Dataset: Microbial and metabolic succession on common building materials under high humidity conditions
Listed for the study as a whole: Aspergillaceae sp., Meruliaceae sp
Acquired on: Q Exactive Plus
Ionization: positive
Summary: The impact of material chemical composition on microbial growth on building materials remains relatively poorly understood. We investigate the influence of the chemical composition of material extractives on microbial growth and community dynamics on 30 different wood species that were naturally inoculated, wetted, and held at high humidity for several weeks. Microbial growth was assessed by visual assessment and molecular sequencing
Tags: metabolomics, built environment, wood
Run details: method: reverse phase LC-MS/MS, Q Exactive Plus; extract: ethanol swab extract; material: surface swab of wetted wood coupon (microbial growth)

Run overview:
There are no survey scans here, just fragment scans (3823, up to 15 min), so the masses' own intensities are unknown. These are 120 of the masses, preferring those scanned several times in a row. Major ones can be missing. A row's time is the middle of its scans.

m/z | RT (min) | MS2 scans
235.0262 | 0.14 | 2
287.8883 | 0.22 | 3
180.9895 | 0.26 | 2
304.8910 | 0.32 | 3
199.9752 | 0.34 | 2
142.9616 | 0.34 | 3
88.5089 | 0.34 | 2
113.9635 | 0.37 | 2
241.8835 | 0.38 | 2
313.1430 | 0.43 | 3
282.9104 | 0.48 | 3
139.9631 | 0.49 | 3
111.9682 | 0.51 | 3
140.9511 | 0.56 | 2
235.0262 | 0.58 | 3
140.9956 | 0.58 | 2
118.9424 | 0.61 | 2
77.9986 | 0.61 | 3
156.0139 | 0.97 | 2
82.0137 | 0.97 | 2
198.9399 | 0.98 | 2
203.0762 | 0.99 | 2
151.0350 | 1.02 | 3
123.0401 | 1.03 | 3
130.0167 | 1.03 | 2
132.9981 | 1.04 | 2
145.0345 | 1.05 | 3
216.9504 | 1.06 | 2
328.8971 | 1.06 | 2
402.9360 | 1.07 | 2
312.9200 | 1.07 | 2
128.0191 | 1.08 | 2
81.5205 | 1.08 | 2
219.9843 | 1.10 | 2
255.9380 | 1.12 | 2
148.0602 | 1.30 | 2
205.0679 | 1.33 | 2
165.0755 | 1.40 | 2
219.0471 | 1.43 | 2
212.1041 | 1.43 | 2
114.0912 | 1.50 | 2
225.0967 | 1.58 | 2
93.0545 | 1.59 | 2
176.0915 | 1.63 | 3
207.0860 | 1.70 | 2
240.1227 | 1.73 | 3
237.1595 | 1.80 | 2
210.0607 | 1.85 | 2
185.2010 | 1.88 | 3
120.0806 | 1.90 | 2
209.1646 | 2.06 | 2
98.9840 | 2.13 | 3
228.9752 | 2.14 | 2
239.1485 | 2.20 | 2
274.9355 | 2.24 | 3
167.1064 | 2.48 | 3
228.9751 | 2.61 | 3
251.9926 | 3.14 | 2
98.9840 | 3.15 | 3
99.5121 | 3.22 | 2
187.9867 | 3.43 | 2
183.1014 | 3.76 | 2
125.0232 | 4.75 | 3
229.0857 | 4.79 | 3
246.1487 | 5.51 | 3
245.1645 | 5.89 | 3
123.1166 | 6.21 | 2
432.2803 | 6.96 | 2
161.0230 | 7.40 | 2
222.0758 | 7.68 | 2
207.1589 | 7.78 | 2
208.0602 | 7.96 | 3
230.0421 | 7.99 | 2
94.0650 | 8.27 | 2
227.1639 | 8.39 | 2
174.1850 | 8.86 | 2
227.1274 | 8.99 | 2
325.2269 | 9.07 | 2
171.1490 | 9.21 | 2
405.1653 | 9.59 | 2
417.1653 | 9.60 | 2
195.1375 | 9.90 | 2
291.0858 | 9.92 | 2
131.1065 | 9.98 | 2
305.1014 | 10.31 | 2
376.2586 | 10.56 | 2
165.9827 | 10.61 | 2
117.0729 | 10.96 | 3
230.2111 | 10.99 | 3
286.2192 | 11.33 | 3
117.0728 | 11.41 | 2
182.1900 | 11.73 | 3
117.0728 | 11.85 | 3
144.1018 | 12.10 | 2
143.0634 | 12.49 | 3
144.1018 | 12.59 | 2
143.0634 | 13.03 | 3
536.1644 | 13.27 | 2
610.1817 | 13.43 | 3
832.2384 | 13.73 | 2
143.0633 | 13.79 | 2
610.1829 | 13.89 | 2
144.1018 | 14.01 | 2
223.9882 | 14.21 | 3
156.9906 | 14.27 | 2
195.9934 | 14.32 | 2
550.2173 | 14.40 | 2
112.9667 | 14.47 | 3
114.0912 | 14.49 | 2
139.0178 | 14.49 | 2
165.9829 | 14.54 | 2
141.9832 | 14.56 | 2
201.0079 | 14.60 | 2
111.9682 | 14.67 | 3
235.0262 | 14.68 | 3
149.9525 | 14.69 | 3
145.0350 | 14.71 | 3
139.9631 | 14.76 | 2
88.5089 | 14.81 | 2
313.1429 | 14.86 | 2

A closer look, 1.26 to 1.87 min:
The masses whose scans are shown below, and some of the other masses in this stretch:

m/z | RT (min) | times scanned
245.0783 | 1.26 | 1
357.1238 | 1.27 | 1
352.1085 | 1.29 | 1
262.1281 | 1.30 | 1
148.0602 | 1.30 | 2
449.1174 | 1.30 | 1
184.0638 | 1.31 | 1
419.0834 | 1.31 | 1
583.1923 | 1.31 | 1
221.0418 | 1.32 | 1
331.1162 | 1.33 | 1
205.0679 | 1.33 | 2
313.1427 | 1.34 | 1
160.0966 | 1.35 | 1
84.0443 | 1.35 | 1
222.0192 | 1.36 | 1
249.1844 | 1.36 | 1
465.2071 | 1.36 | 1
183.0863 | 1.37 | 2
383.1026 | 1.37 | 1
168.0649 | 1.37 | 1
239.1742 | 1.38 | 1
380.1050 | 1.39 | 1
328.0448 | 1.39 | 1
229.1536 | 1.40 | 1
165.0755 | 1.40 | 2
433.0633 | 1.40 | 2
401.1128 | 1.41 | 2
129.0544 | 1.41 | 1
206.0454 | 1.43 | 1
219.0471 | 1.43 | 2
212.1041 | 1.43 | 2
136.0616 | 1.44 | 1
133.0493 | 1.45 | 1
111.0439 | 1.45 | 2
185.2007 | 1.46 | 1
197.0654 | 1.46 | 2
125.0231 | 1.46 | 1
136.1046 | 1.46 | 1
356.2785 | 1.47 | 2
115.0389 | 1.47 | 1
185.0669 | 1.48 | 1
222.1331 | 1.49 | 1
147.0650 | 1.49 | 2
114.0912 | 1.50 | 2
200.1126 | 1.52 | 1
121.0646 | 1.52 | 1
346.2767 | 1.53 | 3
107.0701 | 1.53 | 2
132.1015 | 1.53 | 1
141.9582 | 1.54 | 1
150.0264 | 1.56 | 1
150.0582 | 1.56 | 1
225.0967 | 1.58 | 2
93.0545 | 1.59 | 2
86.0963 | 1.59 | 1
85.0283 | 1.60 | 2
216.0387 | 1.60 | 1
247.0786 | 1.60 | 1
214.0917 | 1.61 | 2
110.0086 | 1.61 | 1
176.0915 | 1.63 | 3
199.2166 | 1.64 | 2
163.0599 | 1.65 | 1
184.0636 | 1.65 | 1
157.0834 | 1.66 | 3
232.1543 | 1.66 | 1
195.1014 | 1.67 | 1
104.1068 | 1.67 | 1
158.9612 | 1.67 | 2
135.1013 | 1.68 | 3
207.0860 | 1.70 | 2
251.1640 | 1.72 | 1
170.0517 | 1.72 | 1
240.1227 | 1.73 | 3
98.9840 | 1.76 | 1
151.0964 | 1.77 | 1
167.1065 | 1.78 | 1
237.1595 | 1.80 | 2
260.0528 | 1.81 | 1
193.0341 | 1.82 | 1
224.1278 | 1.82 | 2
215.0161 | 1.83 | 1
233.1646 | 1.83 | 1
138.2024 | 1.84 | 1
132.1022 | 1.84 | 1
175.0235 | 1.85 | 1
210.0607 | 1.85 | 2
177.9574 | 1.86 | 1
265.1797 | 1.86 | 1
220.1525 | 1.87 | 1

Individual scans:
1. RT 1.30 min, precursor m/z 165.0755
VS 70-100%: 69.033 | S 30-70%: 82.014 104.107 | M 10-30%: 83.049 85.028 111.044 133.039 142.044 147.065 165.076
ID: Ion C6H13O5+, likely [M+H]+ of C6H12O5; structure open. Confidence 0.94.
Annotated peaks: 69.033 C4H5O+ | 83.049 C5H7O+ | 85.028 C4H5O2+ | 111.044 C6H7O2+ | 147.065 C6H11O4+ | 165.076 C6H13O5+ (precursor)

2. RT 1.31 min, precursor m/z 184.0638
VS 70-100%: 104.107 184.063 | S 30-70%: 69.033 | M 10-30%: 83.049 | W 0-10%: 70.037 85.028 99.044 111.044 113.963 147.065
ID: Tentatively choline sulfate, C[N+](C)(C)CCOS(=O)(=O)[O-] (C5H13NO4S, [M+H]+). Confidence 0.67.
Chance of each structure for C5H13NO4S [M+H]+: 0.67 choline sulfate, C[N+](C)(C)CCOS(=O)(=O)[O-] | 0.33 none of these
Annotated peaks: 69.033 C4H5O+ | 83.049 C5H7O+ | 85.028 C4H5O2+ | 99.044 C5H7O2+ | 104.107 C5H14NO+ | 184.063 C5H14NO4S+ (precursor)

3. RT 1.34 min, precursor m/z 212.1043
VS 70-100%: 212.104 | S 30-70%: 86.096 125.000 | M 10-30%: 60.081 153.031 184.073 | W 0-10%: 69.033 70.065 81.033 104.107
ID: [M]+ of C7H19NO4P, probably 2-[ethoxy(hydroxy)phosphoryl]oxyethyl-trimethylazanium, CCOP(=O)(O)OCC[N+](C)(C)C. Confidence 0.78.
Chance of each structure for C7H19NO4P [M]+: 0.78 2-[ethoxy(hydroxy)phosphoryl]oxyethyl-trimethylazanium, CCOP(=O)(O)OCC[N+](C)(C)C | 0.22 none of these
Annotated peaks: 60.081 C3H10N+ protonated trimethylamine | 69.033 C4H5O+ | 70.065 C4H8N+ | 81.033 C5H5O+ | 86.096 C5H12N+ | 104.107 C5H14NO+ choline | 125.000 C2H6O4P+ | 153.031 C4H10O4P+ from *CCOP(=O)(O)OCC | 184.073 C5H15NO4P+ phosphocholine head group | 212.104 C7H19NO4P+ (precursor)

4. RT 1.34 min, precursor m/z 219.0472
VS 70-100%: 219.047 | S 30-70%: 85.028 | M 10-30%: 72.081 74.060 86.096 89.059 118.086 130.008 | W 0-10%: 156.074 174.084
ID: By mass alone: 89.059 C4H9O2+.

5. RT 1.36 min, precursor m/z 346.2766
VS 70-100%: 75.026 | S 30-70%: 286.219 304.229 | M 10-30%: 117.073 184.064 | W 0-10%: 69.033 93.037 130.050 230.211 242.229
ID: Formula candidates: C19H40NO2S+, score 0.21. Losses from the precursor: C3H6 to 304.229. By mass alone: 130.050 C5H8NO3+, 69.033 C4H5O+.

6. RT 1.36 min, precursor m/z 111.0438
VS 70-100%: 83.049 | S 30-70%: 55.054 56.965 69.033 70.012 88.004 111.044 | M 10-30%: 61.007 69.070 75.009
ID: Losses from the precursor: CO to 83.049, C2H2O to 69.033. By mass alone: 83.049 C5H7O+, 69.033 C4H5O+, 55.054 C4H7+.

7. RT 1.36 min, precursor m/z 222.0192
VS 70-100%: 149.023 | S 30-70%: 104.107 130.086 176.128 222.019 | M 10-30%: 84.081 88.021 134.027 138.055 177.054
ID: Comes out with scan 2, and the two masses fit one molecule, C5H13NO4S, as [M+H]+ there and [M+K]+ here. So this ion is probably C5H13KNO4S+.

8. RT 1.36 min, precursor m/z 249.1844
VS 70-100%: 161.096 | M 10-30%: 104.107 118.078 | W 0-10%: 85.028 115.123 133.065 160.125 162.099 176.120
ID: Ion C16H25O2+, likely [M+H]+ of C16H24O2; structure open. Confidence 0.75.
Annotated peaks: 85.028 C4H5O2+ | 118.078 C9H10+• | 161.096 C11H13O+

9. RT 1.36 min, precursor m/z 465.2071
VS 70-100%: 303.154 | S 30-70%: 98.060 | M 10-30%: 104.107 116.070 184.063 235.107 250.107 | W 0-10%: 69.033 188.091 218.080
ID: [M+H]+ of C19H32N2O11; a weak lead is COC1=C(NC(CCC(N)=O)COC2OC(CO)C(O)C(O)C2O)CC(O)(CO)CC1=O or something close to it. Confidence 0.51.
Chance of each structure for C19H32N2O11 [M+H]+: 0.38 COC1=C(NC(CCC(N)=O)COC2OC(CO)C(O)C(O)C2O)CC(O)(CO)CC1=O | 0.18 COC1=C(NC(CCC(N)=O)COC2C(CO)OC(O)C(O)C2O)CC(O)(CO)CC1=O | 0.03 COC1=C(NC(CO)CCC(N)=O)CC(CO)(OC2C(CO)OC(O)C(O)C2O)CC1=O | 0.41 none of these
Annotated peaks: 69.033 C4H5O+ | 98.060 C5H8NO+ | 104.107 C5H14NO+ | 116.070 C5H10NO2+ | 184.063 C11H8N2O+• | 188.091 C8H14NO4+ | 218.080 C12H12NO3+ | 235.107 C12H15N2O3+ | 250.107 C13H16NO4+ | 303.154 C13H23N2O6+

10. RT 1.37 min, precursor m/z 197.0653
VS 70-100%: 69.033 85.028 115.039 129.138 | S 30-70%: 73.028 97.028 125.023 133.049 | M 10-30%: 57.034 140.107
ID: [M+H]+ of C6H12O7; probably Gluconic acid, O=C(O)C(O)C(O)C(O)C(O)CO or a near isomer. Confidence 0.80. Likely class: Organooxygen compounds.
Annotated peaks: 57.034 C3H5O+ | 69.033 C4H5O+ | 73.028 C3H5O2+ | 85.028 C4H5O2+ | 97.028 C5H5O2+ | 115.039 C5H7O3+ | 125.023 C6H5O3+ | 133.049 C5H9O4+

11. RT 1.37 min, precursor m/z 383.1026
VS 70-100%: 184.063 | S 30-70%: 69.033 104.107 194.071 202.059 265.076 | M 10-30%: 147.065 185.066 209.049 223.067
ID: By mass alone: 104.107 C5H14NO+, 69.033 C4H5O+.

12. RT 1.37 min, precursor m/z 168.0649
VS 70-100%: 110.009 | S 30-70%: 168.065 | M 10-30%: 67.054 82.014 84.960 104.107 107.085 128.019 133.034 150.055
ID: Ion formula C8H10NO3+; adduct and structure open. A better scan would help confirm this. Much of the strong signal is not assigned to this ion.

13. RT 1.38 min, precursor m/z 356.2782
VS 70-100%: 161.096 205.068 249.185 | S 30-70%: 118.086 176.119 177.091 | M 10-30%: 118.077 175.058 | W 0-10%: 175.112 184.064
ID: Tentative composition C20H38NO4+. A better scan would help confirm this. Confidence 0.74.
Annotated peaks: 118.077 C9H10+• | 161.096 C11H13O+ | 175.112 C12H15O+ | 176.119 C12H16O+• | 177.091 C11H13O2+

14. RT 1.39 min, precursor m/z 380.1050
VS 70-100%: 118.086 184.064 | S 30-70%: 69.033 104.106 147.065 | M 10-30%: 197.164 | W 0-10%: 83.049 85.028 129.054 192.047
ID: By mass alone: 118.086 C5H12NO2+, 104.106 C5H14NO+, 85.028 C4H5O2+, 69.033 C4H5O+.

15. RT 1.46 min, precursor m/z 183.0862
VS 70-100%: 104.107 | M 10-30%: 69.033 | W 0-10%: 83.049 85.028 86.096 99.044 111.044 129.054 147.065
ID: [M+H]+ of C6H14O6; probably Mannitol, OCC(O)C(O)C(O)C(O)CO or a near isomer. Much of the strong signal is not assigned to this ion.

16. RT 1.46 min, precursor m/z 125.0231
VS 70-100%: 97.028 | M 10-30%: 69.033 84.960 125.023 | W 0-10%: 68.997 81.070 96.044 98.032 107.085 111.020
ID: Ion C6H5O3+, likely [M+H]+ of C6H4O3; structure open. Confidence 0.74.
Chance of each structure for C6H4O3 [M+H]+: 0.09 2,5-Furandicarboxaldehyde, O=Cc1ccc(C=O)o1 | 0.05 O=C1C=CC(O)=CC1=O (in silico) | 0.86 none of these
Annotated peaks: 68.997 C3HO2+ | 69.033 C4H5O+ | 97.028 C5H5O2+ | 125.023 C6H5O3+ (precursor)

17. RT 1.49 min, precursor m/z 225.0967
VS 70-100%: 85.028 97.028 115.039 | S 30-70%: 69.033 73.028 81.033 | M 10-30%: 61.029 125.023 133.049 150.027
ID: Ion C8H17O7+, likely [M+H]+ of C8H16O7; structure open. Confidence 0.96.
Chance of each structure for C8H16O7 [M+H]+: 0.14 ethyl (2R,3S,4R,5R)-2,3,4,5,6-pentahydroxyhexanoate, CCOC(=O)C(O)C(O)C(O)C(O)CO (in silico) | 0.03 3-ethylperoxy-2,4,5,6-tetrahydroxyhexanal, CCOOC(C(O)C=O)C(O)C(O)CO | 0.03 CCOCC(O)C(O)C(O)C(O)C(=O)O (in silico) | 0.80 none of these
Annotated peaks: 61.029 C2H5O2+ | 69.033 C4H5O+ | 73.028 C3H5O2+ | 81.033 C5H5O+ | 85.028 C4H5O2+ | 97.028 C5H5O2+ | 115.039 C5H7O3+ | 125.023 C6H5O3+ | 133.049 C5H9O4+

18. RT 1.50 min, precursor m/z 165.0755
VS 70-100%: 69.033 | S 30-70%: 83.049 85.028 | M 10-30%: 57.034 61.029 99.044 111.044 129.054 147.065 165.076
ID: Elutes with scan 15, and together they fit one molecule, C6H14O6, as [M+H]+ there and [M+H-H2O]+ here. The ion is then C6H13O5+.
Annotated peaks: 57.034 C3H5O+ | 61.029 C2H5O2+ | 69.033 C4H5O+ | 83.049 C5H7O+ | 85.028 C4H5O2+ | 99.044 C5H7O2+ | 111.044 C6H7O2+ | 129.054 C6H9O3+ | 147.065 C6H11O4+ | 165.076 C6H13O5+ (precursor)

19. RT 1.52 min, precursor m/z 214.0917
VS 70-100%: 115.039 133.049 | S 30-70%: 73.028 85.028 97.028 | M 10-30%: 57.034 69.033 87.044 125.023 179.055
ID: Ion C6H16NO7+, likely [M+NH4]+ of C6H12O7; structure open. Confidence 1.00.
Chance of each structure for C6H12O7 [M+NH4]+: 0.49 Gluconic acid, O=C(O)C(O)C(O)C(O)C(O)CO | 0.07 1-(dioxiran-3-yl)pentane-1,2,3,4,5-pentol, OCC(O)C(O)C(O)C(O)C1OO1 | 0.06 2,3,4,4,5-pentahydroxyhexanoic acid, CC(O)C(O)(O)C(O)C(O)C(=O)O | 0.06 2,3,4,4,6-pentahydroxyhexanoic acid, O=C(O)C(O)C(O)C(O)(O)CCO | 0.32 none of these
Annotated peaks: 57.034 C3H5O+ | 69.033 C4H5O+ | 73.028 C3H5O2+ | 85.028 C4H5O2+ | 87.044 C4H7O2+ | 97.028 C5H5O2+ | 115.039 C5H7O3+ | 125.023 C6H5O3+ | 133.049 C5H9O4+ | 179.055 C6H11O6+

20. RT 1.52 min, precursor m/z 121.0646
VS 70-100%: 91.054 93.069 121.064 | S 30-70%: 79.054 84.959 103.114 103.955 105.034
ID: Ion formula C8H9O+; adduct and structure open. Confidence 1.00.
Annotated peaks: 79.054 C6H7+ | 91.054 C7H7+ | 93.069 C7H9+ | 105.034 C7H5O+ | 121.064 C8H9O+ (precursor)

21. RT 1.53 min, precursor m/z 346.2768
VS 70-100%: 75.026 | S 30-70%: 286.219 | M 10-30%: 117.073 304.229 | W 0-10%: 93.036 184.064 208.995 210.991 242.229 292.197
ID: Formula candidates: C19H40NO2S+, score 0.59. Top candidate: [M+H]+ of C19H39NO2S. Assuming C19H40NO2S+: peaks explained: 304.229 C16H34NO2S+, 286.219 C16H32NOS+, 117.073 C6H13S+, 93.036 C3H9OS+, 75.026 C3H7S+. Losses from the precursor: C3H6 to 304.229.

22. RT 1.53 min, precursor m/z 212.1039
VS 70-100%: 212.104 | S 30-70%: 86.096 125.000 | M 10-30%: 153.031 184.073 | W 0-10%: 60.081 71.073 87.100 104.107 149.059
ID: [M]+ of C7H19NO4P, probably 2-[ethoxy(hydroxy)phosphoryl]oxyethyl-trimethylazanium, CCOP(=O)(O)OCC[N+](C)(C)C. Confidence 0.79.
Chance of each structure for C7H19NO4P [M]+: 0.79 2-[ethoxy(hydroxy)phosphoryl]oxyethyl-trimethylazanium, CCOP(=O)(O)OCC[N+](C)(C)C | 0.21 none of these
Annotated peaks: 60.081 C3H10N+ protonated trimethylamine | 86.096 C5H12N+ | 104.107 C5H14NO+ choline | 125.000 C2H6O4P+ | 153.031 C4H10O4P+ from *CCOP(=O)(O)OCC | 184.073 C5H15NO4P+ phosphocholine head group | 212.104 C7H19NO4P+ (precursor)

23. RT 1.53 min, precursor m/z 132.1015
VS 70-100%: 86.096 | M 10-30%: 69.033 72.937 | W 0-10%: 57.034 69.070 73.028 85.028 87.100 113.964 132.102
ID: Ion C6H14NO2+, likely [M+H]+ of C6H13NO2; structure open. Confidence 0.95. Likely class: Carboxylic acids and derivatives.
Chance of each structure for C6H13NO2 [M+H]+: 0.32 Leucine, CC(C)CC(N)C(=O)O | 0.14 Isoleucine, CCC(C)C(N)C(=O)O | 0.54 none of these
Annotated peaks: 57.034 C3H5O+ | 69.033 C4H5O+ | 69.070 C5H9+ | 73.028 C3H5O2+ | 86.096 C5H12N+ | 132.102 C6H14NO2+ (precursor)

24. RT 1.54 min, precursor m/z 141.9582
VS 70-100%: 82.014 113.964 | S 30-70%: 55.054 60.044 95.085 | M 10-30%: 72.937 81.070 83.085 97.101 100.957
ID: Probably not a sample metabolite as such: iron adduct ion, FeC3H4NO2+. A better scan would help confirm this. Confidence 0.95.

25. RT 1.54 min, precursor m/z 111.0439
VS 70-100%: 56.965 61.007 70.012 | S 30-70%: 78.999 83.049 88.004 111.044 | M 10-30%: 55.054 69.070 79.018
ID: Losses from the precursor: CO to 83.049, CH4O to 79.018. By mass alone: 83.049 C5H7O+, 79.018 C5H3O+, 55.054 C4H7+.

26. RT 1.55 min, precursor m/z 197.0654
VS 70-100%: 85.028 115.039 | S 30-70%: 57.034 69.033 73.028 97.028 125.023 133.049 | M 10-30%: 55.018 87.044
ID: Ion formula C6H13O7+; adduct and structure open. Confidence 1.00. Likely class: Organooxygen compounds.
Annotated peaks: 55.018 C3H3O+ | 57.034 C3H5O+ | 69.033 C4H5O+ | 73.028 C3H5O2+ | 85.028 C4H5O2+ | 87.044 C4H7O2+ | 97.028 C5H5O2+ | 115.039 C5H7O3+ | 125.023 C6H5O3+ | 133.049 C5H9O4+

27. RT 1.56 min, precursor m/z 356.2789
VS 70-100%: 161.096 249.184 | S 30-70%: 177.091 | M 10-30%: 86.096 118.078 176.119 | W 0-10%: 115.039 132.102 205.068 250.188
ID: Tentatively 1,4-bis(2-tert-butylperoxypropan-2-yl)benzene, CC(C)(C)OOC(C)(C)c1ccc(C(C)(C)OOC(C)(C)C)cc1 (C20H34O4, [M+NH4]+). Confidence 0.55.
Chance of each structure for C20H34O4 [M+NH4]+: 0.55 1,4-bis(2-tert-butylperoxypropan-2-yl)benzene, CC(C)(C)OOC(C)(C)c1ccc(C(C)(C)OOC(C)(C)C)cc1 | 0.45 none of these
Annotated peaks: 115.039 C5H7O3+ | 118.078 C9H10+• | 161.096 C11H13O+ | 176.119 C12H16O+• | 177.091 C11H13O2+

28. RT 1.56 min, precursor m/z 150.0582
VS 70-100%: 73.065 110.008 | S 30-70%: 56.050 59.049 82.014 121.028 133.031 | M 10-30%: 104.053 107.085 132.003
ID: Ion C5H12NO2S+, likely [M+H]+ of C5H11NO2S; structure open.

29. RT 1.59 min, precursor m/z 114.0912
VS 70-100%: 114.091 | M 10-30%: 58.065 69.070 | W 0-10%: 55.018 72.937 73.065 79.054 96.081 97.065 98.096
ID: Ion C6H12NO+, likely [M+H]+ of C6H11NO; structure open. Confidence 0.78.
Chance of each structure for C6H11NO [M+H]+: 0.29 Caprolactam, OC1=NCCCCC1 | 0.05 oxepan-2-imine, N=C1CCCCCO1 | 0.66 none of these
Annotated peaks: 55.018 C3H3O+ | 58.065 C3H8N+ | 69.070 C5H9+ | 73.065 C4H9O+ | 79.054 C6H7+ | 96.081 C6H10N+ | 97.065 C6H9O+ | 114.091 C6H12NO+ (precursor)

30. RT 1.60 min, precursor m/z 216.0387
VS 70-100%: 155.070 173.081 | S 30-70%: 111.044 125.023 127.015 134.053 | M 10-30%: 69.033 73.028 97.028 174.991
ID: By mass alone: 125.023 C6H5O3+, 73.028 C3H5O2+, 69.033 C4H5O+.

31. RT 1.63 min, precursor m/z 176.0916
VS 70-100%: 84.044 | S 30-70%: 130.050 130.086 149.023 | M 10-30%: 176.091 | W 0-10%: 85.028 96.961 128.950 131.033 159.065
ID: [M+H]+ of C7H13NO4, probably Poly(gamma-ethyl L-glutamate), CCOC(=O)CCC(N)C(=O)O. Confidence 0.75. Likely class: Carboxylic acids and derivatives.
Chance of each structure for C7H13NO4 [M+H]+: 0.75 Poly(gamma-ethyl L-glutamate), CCOC(=O)CCC(N)C(=O)O | 0.25 none of these
Annotated peaks: 84.044 C4H6NO+ | 85.028 C4H5O2+ | 130.050 C5H8NO3+ | 130.086 C6H12NO2+ | 131.033 C5H7O4+ | 159.065 C7H11O4+ | 176.091 C7H14NO4+ (precursor)

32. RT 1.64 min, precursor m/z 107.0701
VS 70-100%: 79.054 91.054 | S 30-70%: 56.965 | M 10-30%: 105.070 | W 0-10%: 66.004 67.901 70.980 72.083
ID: Ion formula C4H11O3+; adduct and structure open. Much of the strong signal is not assigned to this ion.

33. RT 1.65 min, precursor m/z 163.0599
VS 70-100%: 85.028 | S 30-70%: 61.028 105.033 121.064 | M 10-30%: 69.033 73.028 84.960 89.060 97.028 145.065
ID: Ion formula C6H11O5+; adduct and structure open. Confidence 1.00.
Annotated peaks: 61.028 C2H5O2+ | 69.033 C4H5O+ | 73.028 C3H5O2+ | 85.028 C4H5O2+ | 89.060 C4H9O2+ | 97.028 C5H5O2+

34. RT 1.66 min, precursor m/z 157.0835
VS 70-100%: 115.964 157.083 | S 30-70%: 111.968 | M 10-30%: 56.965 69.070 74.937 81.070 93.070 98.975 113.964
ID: Tentative composition C6H14NaO3+. A better scan would help confirm this. Much of the strong signal is not assigned to this ion.

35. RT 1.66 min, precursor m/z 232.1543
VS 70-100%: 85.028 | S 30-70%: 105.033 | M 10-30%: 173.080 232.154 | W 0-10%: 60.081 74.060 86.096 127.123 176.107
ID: Level 3: CAR 4:0 | C11H21NO4 | [M+H]+. Branching and the place of the chain on the backbone are not determined.
Annotated peaks: 60.081 C3H10N+ | 74.060 C3H8NO+ | 85.028 C4H5O2+ | 86.096 C5H12N+ | 105.033 C7H5O+ | 173.080 C8H13O4+ | 232.154 C11H22NO4+ (precursor)

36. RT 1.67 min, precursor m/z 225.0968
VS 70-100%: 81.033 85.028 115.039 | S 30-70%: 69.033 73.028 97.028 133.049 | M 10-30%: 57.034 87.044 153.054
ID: Ion C8H17O7+, likely [M+H]+ of C8H16O7; structure open. Confidence 0.98. Likely class: Organooxygen compounds.
Chance of each structure for C8H16O7 [M+H]+: 0.14 ethyl (2R,3S,4R,5R)-2,3,4,5,6-pentahydroxyhexanoate, CCOC(=O)C(O)C(O)C(O)C(O)CO (in silico) | 0.03 3-ethylperoxy-2,4,5,6-tetrahydroxyhexanal, CCOOC(C(O)C=O)C(O)C(O)CO | 0.03 CCOCC(O)C(O)C(O)C(O)C(=O)O (in silico) | 0.80 none of these
Annotated peaks: 57.034 C3H5O+ | 69.033 C4H5O+ | 73.028 C3H5O2+ | 81.033 C5H5O+ | 85.028 C4H5O2+ | 87.044 C4H7O2+ | 97.028 C5H5O2+ | 115.039 C5H7O3+ | 133.049 C5H9O4+ | 153.054 C8H9O3+

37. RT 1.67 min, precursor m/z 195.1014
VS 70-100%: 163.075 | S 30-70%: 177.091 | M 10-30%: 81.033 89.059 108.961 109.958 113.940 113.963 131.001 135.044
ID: Ion C11H15O3+, likely [M+H]+ of C11H14O3; structure open. Confidence 0.91.
Annotated peaks: 81.033 C5H5O+ | 135.044 C8H7O2+ | 163.075 C10H11O2+ | 177.091 C11H13O2+

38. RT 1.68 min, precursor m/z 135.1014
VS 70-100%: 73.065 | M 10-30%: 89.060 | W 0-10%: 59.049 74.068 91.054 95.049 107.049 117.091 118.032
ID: [M+H]+ of C6H14O3, probably 2-(2-Ethoxyethoxy)ethanol, CCOCCOCCO. Confidence 0.80. Likely class: Organooxygen compounds.
Chance of each structure for C6H14O3 [M+H]+: 0.80 2-(2-Ethoxyethoxy)ethanol, CCOCCOCCO | 0.20 none of these
Annotated peaks: 73.065 C4H9O+ from *CCOCC | 89.060 C4H9O2+

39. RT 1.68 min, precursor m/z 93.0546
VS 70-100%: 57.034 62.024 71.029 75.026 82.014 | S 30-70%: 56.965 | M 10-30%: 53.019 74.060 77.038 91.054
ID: Ion formula C3H9O3+; adduct and structure open. Much of the strong signal is not assigned to this ion.

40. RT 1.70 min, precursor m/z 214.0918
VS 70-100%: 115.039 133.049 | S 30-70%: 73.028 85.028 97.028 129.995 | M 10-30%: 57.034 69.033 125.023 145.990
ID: Ion C6H16NO7+, likely [M+NH4]+ of C6H12O7; structure open. Confidence 0.98.
Chance of each structure for C6H12O7 [M+NH4]+: 0.48 Gluconic acid, O=C(O)C(O)C(O)C(O)C(O)CO | 0.07 1-(dioxiran-3-yl)pentane-1,2,3,4,5-pentol, OCC(O)C(O)C(O)C(O)C1OO1 | 0.06 2,3,4,4,5-pentahydroxyhexanoic acid, CC(O)C(O)(O)C(O)C(O)C(=O)O | 0.06 2,3,4,4,6-pentahydroxyhexanoic acid, O=C(O)C(O)C(O)C(O)(O)CCO | 0.33 none of these
Annotated peaks: 57.034 C3H5O+ | 69.033 C4H5O+ | 73.028 C3H5O2+ | 85.028 C4H5O2+ | 97.028 C5H5O2+ | 115.039 C5H7O3+ | 125.023 C6H5O3+ | 133.049 C5H9O4+

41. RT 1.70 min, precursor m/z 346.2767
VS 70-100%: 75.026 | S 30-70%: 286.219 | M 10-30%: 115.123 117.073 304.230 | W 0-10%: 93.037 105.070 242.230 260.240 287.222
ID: Formula candidates: C19H40NO2S+, score 0.20. Losses from the precursor: C3H6 to 304.230. By mass alone: 115.123 C6H15N2+.

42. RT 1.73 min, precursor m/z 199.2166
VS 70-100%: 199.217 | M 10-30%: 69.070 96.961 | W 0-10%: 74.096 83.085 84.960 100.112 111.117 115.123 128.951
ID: Ion C12H27N2+, likely [M+H]+ of C12H26N2; structure open. Confidence 0.90.
Annotated peaks: 69.070 C5H9+ | 74.096 C4H12N+ | 83.085 C6H11+ | 100.112 C6H14N+ | 111.117 C8H15+ | 115.123 C6H15N2+ | 199.217 C12H27N2+ (precursor)

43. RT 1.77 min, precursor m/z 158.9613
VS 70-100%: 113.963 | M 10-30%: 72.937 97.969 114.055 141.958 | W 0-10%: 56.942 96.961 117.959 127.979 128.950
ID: Likely inorganic or metal-containing ion. Confidence 0.80.

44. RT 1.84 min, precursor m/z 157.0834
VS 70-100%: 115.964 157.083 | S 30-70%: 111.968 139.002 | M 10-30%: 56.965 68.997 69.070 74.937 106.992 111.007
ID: Tentative composition C6H14NaO3+. A better scan would help confirm this. Much of the strong signal is not assigned to this ion.

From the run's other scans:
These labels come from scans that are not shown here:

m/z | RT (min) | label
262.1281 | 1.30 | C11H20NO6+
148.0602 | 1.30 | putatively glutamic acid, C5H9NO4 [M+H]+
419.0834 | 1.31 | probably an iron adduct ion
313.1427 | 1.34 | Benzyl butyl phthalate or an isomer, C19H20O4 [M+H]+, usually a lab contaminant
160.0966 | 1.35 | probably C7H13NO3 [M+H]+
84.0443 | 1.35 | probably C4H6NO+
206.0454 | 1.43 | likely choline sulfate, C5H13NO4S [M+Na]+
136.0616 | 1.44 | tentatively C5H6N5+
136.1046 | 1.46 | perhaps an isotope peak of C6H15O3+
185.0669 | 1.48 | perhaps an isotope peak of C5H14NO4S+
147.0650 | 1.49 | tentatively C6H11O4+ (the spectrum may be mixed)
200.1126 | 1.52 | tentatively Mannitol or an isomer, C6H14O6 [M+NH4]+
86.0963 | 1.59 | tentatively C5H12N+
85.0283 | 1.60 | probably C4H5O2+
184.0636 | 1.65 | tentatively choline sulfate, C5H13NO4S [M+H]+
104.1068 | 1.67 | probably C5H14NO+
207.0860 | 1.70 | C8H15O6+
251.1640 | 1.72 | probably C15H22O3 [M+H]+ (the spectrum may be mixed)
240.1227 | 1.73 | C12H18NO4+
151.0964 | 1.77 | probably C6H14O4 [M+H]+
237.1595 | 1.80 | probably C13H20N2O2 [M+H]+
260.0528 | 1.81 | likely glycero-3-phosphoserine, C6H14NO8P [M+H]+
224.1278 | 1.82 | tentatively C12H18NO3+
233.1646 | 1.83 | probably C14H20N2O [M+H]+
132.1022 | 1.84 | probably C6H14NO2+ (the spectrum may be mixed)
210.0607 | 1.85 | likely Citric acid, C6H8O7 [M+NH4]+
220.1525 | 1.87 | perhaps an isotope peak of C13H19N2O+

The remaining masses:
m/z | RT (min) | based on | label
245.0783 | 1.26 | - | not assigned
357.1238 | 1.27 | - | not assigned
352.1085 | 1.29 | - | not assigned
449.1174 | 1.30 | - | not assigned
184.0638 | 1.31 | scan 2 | tentatively choline sulfate, C5H13NO4S [M+H]+
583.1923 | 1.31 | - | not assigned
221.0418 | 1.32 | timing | probably [M+K]+ of the molecule that gives 183.0863 (likely Mannitol or an isomer)
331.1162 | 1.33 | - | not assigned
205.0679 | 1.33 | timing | probably [M+Na]+ of the molecule that gives 183.0863 (likely Mannitol or an isomer)
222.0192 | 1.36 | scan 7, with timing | probably [M+K]+ of the molecule that gives 206.0454 (likely choline sulfate)
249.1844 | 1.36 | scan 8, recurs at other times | probably C16H24O2 [M+H]+ (perhaps background, or a peak's tail)
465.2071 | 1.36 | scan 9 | tentatively COC1=C(NC(CCC(N)=O)COC2OC(CO)C(O)C(O)C2O)CC(O)(CO)CC1=O or an isomer, C19H32N2O11 [M+H]+
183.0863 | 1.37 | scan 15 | likely Mannitol or an isomer, C6H14O6 [M+H]+ (the spectrum may be mixed)
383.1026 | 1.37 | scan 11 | not assigned
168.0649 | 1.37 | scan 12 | probably C8H10NO3+ (the spectrum may be mixed)
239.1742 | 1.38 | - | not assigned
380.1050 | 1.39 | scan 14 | not assigned
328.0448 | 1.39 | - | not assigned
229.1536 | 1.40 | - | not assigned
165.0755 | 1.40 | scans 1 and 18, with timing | probably [M+H-H2O]+ of the molecule that gives 183.0863 (likely Mannitol or an isomer)
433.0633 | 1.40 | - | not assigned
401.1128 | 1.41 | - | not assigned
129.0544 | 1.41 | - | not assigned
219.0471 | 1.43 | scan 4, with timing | probably [M+Na]+ of the molecule that gives 197.0654 (likely Gluconic acid or an isomer)
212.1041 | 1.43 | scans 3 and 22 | likely 2-[ethoxy(hydroxy)phosphoryl]oxyethyl-trimethylazanium, C7H19NO4P [M]+
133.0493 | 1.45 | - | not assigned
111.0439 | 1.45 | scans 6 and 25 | not assigned
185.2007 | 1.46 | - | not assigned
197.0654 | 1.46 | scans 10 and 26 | likely Gluconic acid or an isomer, C6H12O7 [M+H]+
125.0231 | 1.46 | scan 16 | probably C6H4O3 [M+H]+
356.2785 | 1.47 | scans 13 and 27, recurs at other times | tentatively 1,4-bis(2-tert-butylperoxypropan-2-yl)benzene, C20H34O4 [M+NH4]+, usually a lab contaminant (perhaps background, or a peak's tail)
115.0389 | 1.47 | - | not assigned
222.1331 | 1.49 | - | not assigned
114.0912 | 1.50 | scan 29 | probably C6H11NO [M+H]+
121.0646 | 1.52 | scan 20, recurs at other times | C8H9O+ (perhaps background, or a peak's tail)
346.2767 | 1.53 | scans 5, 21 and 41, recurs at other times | not assigned (perhaps background, or a peak's tail)
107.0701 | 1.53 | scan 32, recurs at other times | probably C4H11O3+ (the spectrum may be mixed) (perhaps background, or a peak's tail)
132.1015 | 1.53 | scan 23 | probably C6H13NO2 [M+H]+
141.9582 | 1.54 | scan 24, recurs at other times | probably an iron adduct ion (perhaps background, or a peak's tail)
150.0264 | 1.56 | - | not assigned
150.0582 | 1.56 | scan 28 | probably C5H11NO2S [M+H]+
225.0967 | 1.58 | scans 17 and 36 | probably C8H16O7 [M+H]+
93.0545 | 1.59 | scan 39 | probably C3H9O3+ (the spectrum may be mixed)
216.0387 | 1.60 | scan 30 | not assigned
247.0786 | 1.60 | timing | probably [M+Na]+ of the molecule that gives 225.0967 (C8H16O7)
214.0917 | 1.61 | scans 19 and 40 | probably C6H12O7 [M+NH4]+
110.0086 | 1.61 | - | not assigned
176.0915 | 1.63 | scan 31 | likely Poly(gamma-ethyl L-glutamate), C7H13NO4 [M+H]+
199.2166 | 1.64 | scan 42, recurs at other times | probably C12H26N2 [M+H]+ (perhaps background, or a peak's tail)
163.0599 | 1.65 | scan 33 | C6H11O5+
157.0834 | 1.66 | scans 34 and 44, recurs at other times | tentatively C6H14NaO3+ (the spectrum may be mixed) (perhaps background, or a peak's tail)
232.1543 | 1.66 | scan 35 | CAR 4:0, C11H21NO4 [M+H]+
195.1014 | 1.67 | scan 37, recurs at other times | probably C11H14O3 [M+H]+ (perhaps background, or a peak's tail)
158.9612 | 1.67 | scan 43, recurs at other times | probably an inorganic or metal-containing ion (perhaps background, or a peak's tail)
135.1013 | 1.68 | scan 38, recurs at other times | likely 2-(2-Ethoxyethoxy)ethanol, C6H14O3 [M+H]+, usually a lab contaminant (perhaps background, or a peak's tail)
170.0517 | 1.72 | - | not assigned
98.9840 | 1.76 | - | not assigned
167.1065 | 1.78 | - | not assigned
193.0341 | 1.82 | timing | probably [M+H]+ of the molecule that gives 210.0607 (likely Citric acid)
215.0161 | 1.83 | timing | probably [M+Na]+ of the molecule that gives 210.0607 (likely Citric acid)
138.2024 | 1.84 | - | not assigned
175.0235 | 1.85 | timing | probably [M+H-H2O]+ of the molecule that gives 210.0607 (likely Citric acid)
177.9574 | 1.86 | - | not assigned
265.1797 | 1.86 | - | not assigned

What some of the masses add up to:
- At 1.37 min, 4 masses probably come from one molecule, likely Mannitol or an isomer (C6H14O6): 183.0863 [M+H]+, 205.0679 [M+Na]+, 221.0418 [M+K]+ and 165.0755 [M+H-H2O]+.
- At 1.43 min, 2 masses probably come from one molecule, likely choline sulfate (C5H13NO4S): 206.0454 [M+Na]+ and 222.0192 [M+K]+.
- At 1.46 min, 2 masses probably come from one molecule, likely Gluconic acid or an isomer (C6H12O7): 197.0654 [M+H]+ and 219.0471 [M+Na]+.
- At 1.58 min, 2 masses probably come from one molecule, C8H16O7: 225.0967 [M+H]+ and 247.0786 [M+Na]+.
- At 1.85 min, 4 masses probably come from one molecule, likely Citric acid (C6H8O7): 210.0607 [M+NH4]+, 193.0341 [M+H]+, 215.0161 [M+Na]+ and 175.0235 [M+H-H2O]+.